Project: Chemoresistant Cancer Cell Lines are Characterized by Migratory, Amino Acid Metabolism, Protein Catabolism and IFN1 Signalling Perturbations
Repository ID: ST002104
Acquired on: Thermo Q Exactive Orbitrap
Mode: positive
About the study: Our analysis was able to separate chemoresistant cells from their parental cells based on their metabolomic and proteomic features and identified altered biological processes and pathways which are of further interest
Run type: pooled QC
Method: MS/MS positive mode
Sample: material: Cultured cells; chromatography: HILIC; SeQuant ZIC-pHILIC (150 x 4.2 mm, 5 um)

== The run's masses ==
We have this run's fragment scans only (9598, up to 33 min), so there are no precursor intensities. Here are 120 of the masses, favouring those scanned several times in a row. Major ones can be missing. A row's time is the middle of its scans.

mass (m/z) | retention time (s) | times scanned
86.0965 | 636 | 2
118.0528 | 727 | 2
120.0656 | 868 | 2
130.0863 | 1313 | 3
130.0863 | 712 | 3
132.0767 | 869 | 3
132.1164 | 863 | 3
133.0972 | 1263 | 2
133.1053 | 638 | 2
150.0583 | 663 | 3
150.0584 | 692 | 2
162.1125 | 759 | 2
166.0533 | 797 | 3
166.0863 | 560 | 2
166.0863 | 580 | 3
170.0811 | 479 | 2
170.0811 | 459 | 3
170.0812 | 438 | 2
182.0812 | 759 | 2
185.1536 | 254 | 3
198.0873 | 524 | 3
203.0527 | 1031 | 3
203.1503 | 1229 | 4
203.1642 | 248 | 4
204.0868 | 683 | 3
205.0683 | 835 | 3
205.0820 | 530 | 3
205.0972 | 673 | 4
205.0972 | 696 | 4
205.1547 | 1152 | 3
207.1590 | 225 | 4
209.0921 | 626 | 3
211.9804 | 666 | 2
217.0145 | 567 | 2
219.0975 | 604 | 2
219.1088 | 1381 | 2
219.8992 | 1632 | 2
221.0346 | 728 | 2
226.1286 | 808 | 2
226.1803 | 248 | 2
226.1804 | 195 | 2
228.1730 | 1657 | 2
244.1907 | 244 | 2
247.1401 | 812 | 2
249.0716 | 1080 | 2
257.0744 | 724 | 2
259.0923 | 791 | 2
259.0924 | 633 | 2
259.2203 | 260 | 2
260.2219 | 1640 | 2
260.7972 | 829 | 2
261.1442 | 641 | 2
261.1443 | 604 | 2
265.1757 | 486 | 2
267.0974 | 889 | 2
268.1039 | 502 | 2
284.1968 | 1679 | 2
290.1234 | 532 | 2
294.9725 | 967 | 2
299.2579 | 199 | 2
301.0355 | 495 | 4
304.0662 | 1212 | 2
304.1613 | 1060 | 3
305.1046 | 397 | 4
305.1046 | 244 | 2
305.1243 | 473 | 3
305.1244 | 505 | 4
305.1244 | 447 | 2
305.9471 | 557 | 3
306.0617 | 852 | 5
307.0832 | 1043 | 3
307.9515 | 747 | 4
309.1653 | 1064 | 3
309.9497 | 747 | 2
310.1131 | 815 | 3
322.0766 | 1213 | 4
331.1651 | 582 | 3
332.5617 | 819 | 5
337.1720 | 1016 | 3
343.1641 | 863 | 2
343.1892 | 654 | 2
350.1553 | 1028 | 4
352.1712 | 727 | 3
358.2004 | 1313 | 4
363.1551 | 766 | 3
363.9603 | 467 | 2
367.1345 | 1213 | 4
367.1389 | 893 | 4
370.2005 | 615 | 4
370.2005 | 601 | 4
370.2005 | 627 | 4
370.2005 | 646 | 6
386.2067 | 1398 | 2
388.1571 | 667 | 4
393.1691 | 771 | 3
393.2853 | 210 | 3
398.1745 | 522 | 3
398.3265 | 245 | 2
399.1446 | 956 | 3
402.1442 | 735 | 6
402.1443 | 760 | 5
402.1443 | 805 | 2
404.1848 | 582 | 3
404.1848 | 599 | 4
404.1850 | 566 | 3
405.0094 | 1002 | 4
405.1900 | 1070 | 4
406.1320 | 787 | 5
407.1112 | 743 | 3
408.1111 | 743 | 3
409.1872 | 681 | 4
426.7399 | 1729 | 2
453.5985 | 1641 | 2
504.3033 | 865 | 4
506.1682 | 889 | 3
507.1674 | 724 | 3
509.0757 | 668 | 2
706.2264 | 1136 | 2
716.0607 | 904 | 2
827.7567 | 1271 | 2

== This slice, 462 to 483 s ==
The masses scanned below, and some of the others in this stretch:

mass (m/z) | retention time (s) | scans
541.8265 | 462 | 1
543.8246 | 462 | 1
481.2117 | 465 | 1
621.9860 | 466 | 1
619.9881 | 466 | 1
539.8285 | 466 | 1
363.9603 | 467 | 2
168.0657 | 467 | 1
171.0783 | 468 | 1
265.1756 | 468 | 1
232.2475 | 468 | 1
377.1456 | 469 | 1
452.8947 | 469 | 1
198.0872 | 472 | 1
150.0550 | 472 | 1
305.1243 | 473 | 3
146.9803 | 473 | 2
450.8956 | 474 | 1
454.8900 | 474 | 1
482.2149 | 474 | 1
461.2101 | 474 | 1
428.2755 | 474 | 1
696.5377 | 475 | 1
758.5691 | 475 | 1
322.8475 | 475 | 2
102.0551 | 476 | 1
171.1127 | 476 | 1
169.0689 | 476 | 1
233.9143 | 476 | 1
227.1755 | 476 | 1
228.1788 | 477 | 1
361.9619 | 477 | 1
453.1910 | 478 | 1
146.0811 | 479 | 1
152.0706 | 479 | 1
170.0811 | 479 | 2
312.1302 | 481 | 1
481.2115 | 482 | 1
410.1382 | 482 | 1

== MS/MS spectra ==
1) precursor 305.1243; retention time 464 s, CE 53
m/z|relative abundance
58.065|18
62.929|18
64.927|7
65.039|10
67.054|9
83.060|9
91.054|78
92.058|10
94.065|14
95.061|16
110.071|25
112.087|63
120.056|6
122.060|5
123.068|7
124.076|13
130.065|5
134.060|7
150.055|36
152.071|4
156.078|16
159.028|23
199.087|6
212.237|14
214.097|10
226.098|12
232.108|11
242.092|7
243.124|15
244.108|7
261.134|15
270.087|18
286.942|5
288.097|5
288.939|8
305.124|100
C14H17N4O4+; most likely C14H16N4O4 as [M+H]+. No structure assigned.
Assigned peaks:
  58.065 C3H8N+
  65.039 C5H5+
  67.054 C5H7+
  83.060 C4H7N2+
  91.054 C7H7+
  94.065 C6H8N+
  95.061 C5H7N2+
  110.071 C5H8N3+
  112.087 C5H10N3+
  120.056 C6H6N3+
  122.060 C7H8NO+
  124.076 C7H10NO+
  130.065 C9H8N+
  134.060 C8H8NO+
  150.055 C8H8NO2+
  152.071 C8H10NO2+
  156.078 C6H10N3O2+
  159.028 C4H5N3O4+•
  199.087 C12H11N2O+
  214.097 C12H12N3O+ (loss of C2H5NO3)
  226.098 C13H12N3O+ (loss of CH5NO3)
  232.108 C12H14N3O2+ (loss of C2H3NO2)
  242.092 C13H12N3O2+ (loss of CH5NO2)
  243.124 C13H15N4O+ (loss of CH2O3)
  244.108 C13H14N3O2+ (loss of CH3NO2)
  261.134 C13H17N4O2+ (loss of CO2)
  270.087 C14H12N3O3+ (loss of H2O + NH3)
  305.124 C14H17N4O4+ (precursor)
Chance of each structure for C14H16N4O4 [M+H]+:
  Cc1ncc(CO)c(C2NC(C(=O)O)Cc3[nH]cnc32)c1O, p=30%
  Cc1ncc(CO)c(C=NC(Cc2cnc[nH]2)C(=O)O)c1O, p=11%
  Histamine-betaxanthin, O=C(O)C1=CC(=CC=NCCc2cnc[nH]2)CC(C(=O)O)N1, p=5%
  other, p=54%

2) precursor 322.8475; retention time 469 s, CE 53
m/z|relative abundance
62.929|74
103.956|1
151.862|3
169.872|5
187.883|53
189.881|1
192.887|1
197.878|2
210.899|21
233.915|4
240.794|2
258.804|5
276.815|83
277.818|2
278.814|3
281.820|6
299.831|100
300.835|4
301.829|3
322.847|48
Reads as inorganic or metal-containing ion.

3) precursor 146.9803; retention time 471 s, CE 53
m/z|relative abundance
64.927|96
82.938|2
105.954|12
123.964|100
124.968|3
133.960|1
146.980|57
Reads as inorganic or metal-containing ion.

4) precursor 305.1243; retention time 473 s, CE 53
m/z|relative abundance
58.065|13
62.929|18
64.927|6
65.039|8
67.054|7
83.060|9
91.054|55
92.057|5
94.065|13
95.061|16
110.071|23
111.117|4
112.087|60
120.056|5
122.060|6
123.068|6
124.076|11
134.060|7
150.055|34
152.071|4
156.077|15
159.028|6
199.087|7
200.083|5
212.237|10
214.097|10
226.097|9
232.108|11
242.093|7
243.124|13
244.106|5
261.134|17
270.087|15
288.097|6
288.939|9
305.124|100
C14H17N4O4+; most likely C14H16N4O4 as [M+H]+. No structure assigned. Class: Carboxylic acids and derivatives.
Assigned peaks:
  58.065 C3H8N+
  65.039 C5H5+
  67.054 C5H7+
  83.060 C4H7N2+
  91.054 C7H7+
  94.065 C6H8N+
  95.061 C5H7N2+
  110.071 C5H8N3+
  112.087 C5H10N3+
  120.056 C6H6N3+
  122.060 C7H8NO+
  123.068 C7H9NO+•
  124.076 C7H10NO+
  134.060 C8H8NO+
  150.055 C8H8NO2+
  152.071 C8H10NO2+
  156.077 C6H10N3O2+
  159.028 C4H5N3O4+•
  199.087 C12H11N2O+
  200.083 C11H10N3O+
  214.097 C12H12N3O+ (loss of C2H5NO3)
  226.097 C13H12N3O+ (loss of CH5NO3)
  232.108 C12H14N3O2+ (loss of C2H3NO2)
  242.093 C13H12N3O2+ (loss of CH5NO2)
  243.124 C13H15N4O+ (loss of CH2O3)
  261.134 C13H17N4O2+ (loss of CO2)
  270.087 C14H12N3O3+ (loss of H2O + NH3)
  305.124 C14H17N4O4+ (precursor)
Chance of each structure for C14H16N4O4 [M+H]+:
  Cc1ncc(CO)c(C2NC(C(=O)O)Cc3[nH]cnc32)c1O, p=30%
  Cc1ncc(CO)c(C=NC(Cc2cnc[nH]2)C(=O)O)c1O, p=11%
  Histamine-betaxanthin, O=C(O)C1=CC(=CC=NCCc2cnc[nH]2)CC(C(=O)O)N1, p=5%
  other, p=54%

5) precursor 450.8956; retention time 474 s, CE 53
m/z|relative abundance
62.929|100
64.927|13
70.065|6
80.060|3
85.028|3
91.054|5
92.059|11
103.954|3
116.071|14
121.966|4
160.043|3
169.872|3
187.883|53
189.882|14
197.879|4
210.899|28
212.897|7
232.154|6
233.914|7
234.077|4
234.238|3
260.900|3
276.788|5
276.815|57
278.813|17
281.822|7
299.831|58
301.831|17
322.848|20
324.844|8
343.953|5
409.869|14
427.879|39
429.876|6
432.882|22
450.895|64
Reads as inorganic or metal-containing ion.

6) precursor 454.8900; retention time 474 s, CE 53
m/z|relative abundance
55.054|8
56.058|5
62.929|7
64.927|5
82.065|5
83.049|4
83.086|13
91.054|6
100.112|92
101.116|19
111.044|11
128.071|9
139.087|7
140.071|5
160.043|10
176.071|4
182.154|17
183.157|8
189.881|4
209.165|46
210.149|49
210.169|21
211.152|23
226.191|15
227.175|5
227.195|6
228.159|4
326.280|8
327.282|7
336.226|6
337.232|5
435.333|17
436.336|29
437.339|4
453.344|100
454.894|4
Low-mass fragments fit 139.087 C7H11N2O+, 128.071 C6H10NO2+, 111.044 C6H7O2+, 100.112 C6H14N+, 91.054 C7H7+, 83.086 C6H11+, 55.054 C4H7+. Formula: undetermined. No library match. The spectrum may be mixed.

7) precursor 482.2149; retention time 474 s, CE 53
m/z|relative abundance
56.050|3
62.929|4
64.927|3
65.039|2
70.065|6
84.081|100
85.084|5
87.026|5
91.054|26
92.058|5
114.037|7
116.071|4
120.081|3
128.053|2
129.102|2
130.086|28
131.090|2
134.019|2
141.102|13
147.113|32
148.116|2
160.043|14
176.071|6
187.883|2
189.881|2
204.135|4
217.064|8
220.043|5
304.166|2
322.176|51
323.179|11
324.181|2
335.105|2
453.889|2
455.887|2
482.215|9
Low-mass fragments fit 147.113 C6H15N2O2+, 141.102 C7H13N2O+, 130.086 C6H12NO2+, 91.054 C7H7+, 84.081 C5H10N+, 70.065 C4H8N+. Possible markers: 91.054 (benzyl or tropylium), 84.081 (lysine or pipecolate immonium). Formula: undetermined. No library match.

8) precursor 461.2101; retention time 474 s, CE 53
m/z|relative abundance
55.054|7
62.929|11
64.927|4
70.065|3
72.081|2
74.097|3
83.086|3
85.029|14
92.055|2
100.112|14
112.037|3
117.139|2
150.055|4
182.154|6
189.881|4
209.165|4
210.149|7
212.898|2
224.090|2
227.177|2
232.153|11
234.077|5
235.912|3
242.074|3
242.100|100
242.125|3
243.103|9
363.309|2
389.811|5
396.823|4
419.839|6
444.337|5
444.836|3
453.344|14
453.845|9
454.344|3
Low-mass fragments fit 100.112 C6H14N+, 85.029 C4H5O2+, 55.054 C4H7+. Formula: undetermined. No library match.

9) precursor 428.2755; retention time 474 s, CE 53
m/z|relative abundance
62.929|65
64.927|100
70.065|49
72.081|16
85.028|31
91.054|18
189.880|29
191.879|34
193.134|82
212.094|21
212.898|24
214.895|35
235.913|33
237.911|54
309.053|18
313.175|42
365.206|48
Low-mass fragments fit 91.054 C7H7+, 85.028 C4H5O2+, 72.081 C4H10N+, 70.065 C4H8N+. Possible markers: 91.054 (benzyl or tropylium), 70.065 (proline immonium). Formula: undetermined. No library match.

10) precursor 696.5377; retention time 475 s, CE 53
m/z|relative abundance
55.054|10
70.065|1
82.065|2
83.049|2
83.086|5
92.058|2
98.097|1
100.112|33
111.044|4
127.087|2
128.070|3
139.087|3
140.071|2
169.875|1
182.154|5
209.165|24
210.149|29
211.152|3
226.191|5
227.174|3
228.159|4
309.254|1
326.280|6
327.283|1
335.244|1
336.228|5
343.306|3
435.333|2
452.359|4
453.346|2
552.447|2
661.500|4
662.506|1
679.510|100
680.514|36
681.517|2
Tentatively O=C1CCCCC(=O)NCCCCCCNC(=O)CCCCC(=O)NCCCCCCNC(=O)CCCCC(=O)NCCCCCCN1 or a related isomer (C36H66N6O6, [M+NH4]+).
Assigned peaks:
  55.054 C4H7+
  83.086 C6H11+
  100.112 C6H14N+
  111.044 C6H7O2+
  182.154 C11H20NO+
  209.165 C12H21N2O+
  210.149 C12H20NO2+
  226.191 C12H24N3O+
  228.159 C12H22NO3+
  326.280 C18H36N3O2+
  336.228 C18H30N3O3+
  661.500 C36H65N6O5+ (loss of H2O + NH3)
  679.510 C36H67N6O6+ (loss of NH3)
Chance of each structure for C36H66N6O6 [M+NH4]+:
  O=C1CCCCC(=O)NCCCCCCNC(=O)CCCCC(=O)NCCCCCCNC(=O)CCCCC(=O)NCCCCCCN1, p=36%
  other, p=64%

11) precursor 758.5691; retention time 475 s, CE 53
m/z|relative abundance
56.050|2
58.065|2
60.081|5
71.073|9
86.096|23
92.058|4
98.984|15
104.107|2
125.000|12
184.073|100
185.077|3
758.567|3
Lipid: PC 34:2 (C42H80NO8P, [M+H]+).
Assigned peaks:
  60.081 C3H10N+
  86.096 C5H12N+
  98.984 H4O4P+
  125.000 C2H6O4P+
  184.073 C5H15NO4P+
  758.567 C42H81NO8P+ (precursor)

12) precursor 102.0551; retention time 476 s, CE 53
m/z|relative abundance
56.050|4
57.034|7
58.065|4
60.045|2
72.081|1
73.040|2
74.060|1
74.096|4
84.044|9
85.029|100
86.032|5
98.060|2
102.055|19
The ion is C4H8NO2+.
Assigned peaks:
  57.034 C3H5O+ (loss of CH3NO)
  84.044 C4H6NO+ (loss of H2O)
  85.029 C4H5O2+ (loss of NH3)
  102.055 C4H8NO2+ (precursor)

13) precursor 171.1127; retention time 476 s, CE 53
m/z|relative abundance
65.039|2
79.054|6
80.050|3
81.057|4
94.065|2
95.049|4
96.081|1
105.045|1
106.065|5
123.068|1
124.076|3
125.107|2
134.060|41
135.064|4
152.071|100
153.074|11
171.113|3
C8H15N2O2+; most likely C8H14N2O2 as [M+H]+. No structure assigned. Some main peaks are unassigned, so the spectrum may be mixed. The spectrum may be mixed.

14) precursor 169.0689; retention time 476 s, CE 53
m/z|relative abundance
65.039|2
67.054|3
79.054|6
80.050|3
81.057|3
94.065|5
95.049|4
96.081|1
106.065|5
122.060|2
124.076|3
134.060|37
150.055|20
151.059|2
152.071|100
Low-mass fragments fit 94.065 C6H8N+, 79.054 C6H7+. Formula: undetermined. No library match.

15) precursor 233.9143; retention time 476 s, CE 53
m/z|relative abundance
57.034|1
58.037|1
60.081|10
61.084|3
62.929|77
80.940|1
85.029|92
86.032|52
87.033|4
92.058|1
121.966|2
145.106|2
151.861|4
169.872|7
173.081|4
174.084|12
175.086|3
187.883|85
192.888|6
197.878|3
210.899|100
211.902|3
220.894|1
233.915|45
Reads as inorganic or metal-containing ion. The spectrum may be mixed.

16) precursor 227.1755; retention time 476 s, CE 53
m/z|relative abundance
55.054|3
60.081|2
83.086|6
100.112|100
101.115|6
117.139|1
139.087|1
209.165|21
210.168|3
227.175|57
The ion is C12H23N2O2+.
Assigned peaks:
  83.086 C6H11+
  100.112 C6H14N+
  209.165 C12H21N2O+ (loss of H2O)
  227.175 C12H23N2O2+ (precursor)

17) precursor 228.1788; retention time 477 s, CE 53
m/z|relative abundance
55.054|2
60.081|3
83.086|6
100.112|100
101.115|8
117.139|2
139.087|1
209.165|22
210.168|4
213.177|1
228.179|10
[M+H]+ of C12H22N2O2; best candidate, uncertain: 1,8-diazacyclotetradecane-2,7-dione, O=C1CCCCC(=O)NCCCCCCN1. The selected precursor is its M+1 isotope peak. The spectrum may be mixed.

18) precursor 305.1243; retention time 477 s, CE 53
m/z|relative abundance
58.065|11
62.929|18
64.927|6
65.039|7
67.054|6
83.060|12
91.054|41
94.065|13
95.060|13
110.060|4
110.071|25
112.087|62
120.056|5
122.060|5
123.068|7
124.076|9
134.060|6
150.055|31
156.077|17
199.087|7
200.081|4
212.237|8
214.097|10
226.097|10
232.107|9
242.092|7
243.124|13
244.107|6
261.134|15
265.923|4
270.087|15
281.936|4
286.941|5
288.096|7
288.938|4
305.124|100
C14H17N4O4+; most likely C14H16N4O4 as [M+H]+. No structure assigned. Class: Carboxylic acids and derivatives.
Assigned peaks:
  58.065 C3H8N+
  65.039 C5H5+
  67.054 C5H7+
  83.060 C4H7N2+
  91.054 C7H7+
  94.065 C6H8N+
  95.060 C5H7N2+
  110.060 C6H8NO+
  110.071 C5H8N3+
  112.087 C5H10N3+
  120.056 C6H6N3+
  122.060 C7H8NO+
  123.068 C7H9NO+•
  124.076 C7H10NO+
  134.060 C8H8NO+
  150.055 C8H8NO2+
  156.077 C6H10N3O2+
  199.087 C12H11N2O+
  214.097 C12H12N3O+ (loss of C2H5NO3)
  226.097 C13H12N3O+ (loss of CH5NO3)
  232.107 C12H14N3O2+ (loss of C2H3NO2)
  242.092 C13H12N3O2+ (loss of CH5NO2)
  243.124 C13H15N4O+ (loss of CH2O3)
  244.107 C13H14N3O2+ (loss of CH3NO2)
  261.134 C13H17N4O2+ (loss of CO2)
  270.087 C14H12N3O3+ (loss of H2O + NH3)
  305.124 C14H17N4O4+ (precursor)
Chance of each structure for C14H16N4O4 [M+H]+:
  Cc1ncc(CO)c(C2NC(C(=O)O)Cc3[nH]cnc32)c1O, p=30%
  Cc1ncc(CO)c(C=NC(Cc2cnc[nH]2)C(=O)O)c1O, p=11%
  Histamine-betaxanthin, O=C(O)C1=CC(=CC=NCCc2cnc[nH]2)CC(C(=O)O)N1, p=5%
  other, p=54%

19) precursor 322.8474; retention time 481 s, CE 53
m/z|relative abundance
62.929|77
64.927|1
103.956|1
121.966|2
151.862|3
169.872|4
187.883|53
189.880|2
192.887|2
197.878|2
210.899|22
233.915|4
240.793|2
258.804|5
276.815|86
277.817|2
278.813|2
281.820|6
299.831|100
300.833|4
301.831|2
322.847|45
Reads as inorganic or metal-containing ion.

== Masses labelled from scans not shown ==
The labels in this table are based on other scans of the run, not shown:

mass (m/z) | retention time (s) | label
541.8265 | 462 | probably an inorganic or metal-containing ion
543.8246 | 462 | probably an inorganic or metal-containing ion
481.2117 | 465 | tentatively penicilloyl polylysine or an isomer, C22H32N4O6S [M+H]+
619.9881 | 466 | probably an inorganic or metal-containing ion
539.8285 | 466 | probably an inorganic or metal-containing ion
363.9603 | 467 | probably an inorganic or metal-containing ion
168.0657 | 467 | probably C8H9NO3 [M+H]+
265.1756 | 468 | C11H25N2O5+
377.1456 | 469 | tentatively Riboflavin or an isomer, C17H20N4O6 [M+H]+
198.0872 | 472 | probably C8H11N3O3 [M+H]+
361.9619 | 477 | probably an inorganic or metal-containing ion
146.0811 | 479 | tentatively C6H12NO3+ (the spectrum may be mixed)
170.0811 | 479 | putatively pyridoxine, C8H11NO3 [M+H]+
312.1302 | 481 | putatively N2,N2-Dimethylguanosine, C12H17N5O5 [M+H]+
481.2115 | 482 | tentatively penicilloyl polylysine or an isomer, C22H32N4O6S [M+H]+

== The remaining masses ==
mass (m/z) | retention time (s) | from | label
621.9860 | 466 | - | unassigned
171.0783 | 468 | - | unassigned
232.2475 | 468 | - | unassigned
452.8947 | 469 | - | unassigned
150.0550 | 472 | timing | probably [M+H-H2O]+ of the molecule that gives 168.0657 (C8H9NO3)
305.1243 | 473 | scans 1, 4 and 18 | probably C14H16N4O4 [M+H]+
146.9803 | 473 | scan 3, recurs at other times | probably an inorganic or metal-containing ion (perhaps background, or a peak's tail)
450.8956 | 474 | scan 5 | probably an inorganic or metal-containing ion
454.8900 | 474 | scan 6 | unassigned
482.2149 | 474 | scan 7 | unassigned
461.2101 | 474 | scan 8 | unassigned
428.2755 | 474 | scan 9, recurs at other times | unassigned (perhaps background, or a peak's tail)
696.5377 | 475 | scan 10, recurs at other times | tentatively O=C1CCCCC(=O)NCCCCCCNC(=O)CCCCC(=O)NCCCCCCNC(=O)CCCCC(=O)NCCCCCCN1 or an isomer, C36H66N6O6 [M+NH4]+, usually a lab contaminant (perhaps background, or a peak's tail)
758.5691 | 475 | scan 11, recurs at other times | PC 34:2, C42H80NO8P [M+H]+ (perhaps background, or a peak's tail)
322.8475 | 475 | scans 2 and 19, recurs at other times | probably an inorganic or metal-containing ion (perhaps background, or a peak's tail)
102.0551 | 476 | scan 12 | C4H8NO2+
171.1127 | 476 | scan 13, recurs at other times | probably C8H14N2O2 [M+H]+ (the spectrum may be mixed) (perhaps background, or a peak's tail)
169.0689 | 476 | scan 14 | unassigned
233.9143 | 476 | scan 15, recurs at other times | probably an inorganic or metal-containing ion (perhaps background, or a peak's tail)
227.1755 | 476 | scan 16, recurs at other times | C12H23N2O2+ (perhaps background, or a peak's tail)
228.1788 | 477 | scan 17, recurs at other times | perhaps an isotope peak of C12H23N2O2+ (perhaps background, or a peak's tail)
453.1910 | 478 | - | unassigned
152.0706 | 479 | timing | probably [M+H-H2O]+ of the molecule that gives 170.0811 (putatively pyridoxine)
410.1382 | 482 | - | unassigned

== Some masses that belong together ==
- At 467 s, 2 masses probably come from one molecule, C8H9NO3: 168.0657 [M+H]+ and 150.0550 [M+H-H2O]+.
- At 479 s, 2 masses probably come from one molecule, putatively pyridoxine (C8H11NO3): 170.0811 [M+H]+ and 152.0706 [M+H-H2O]+.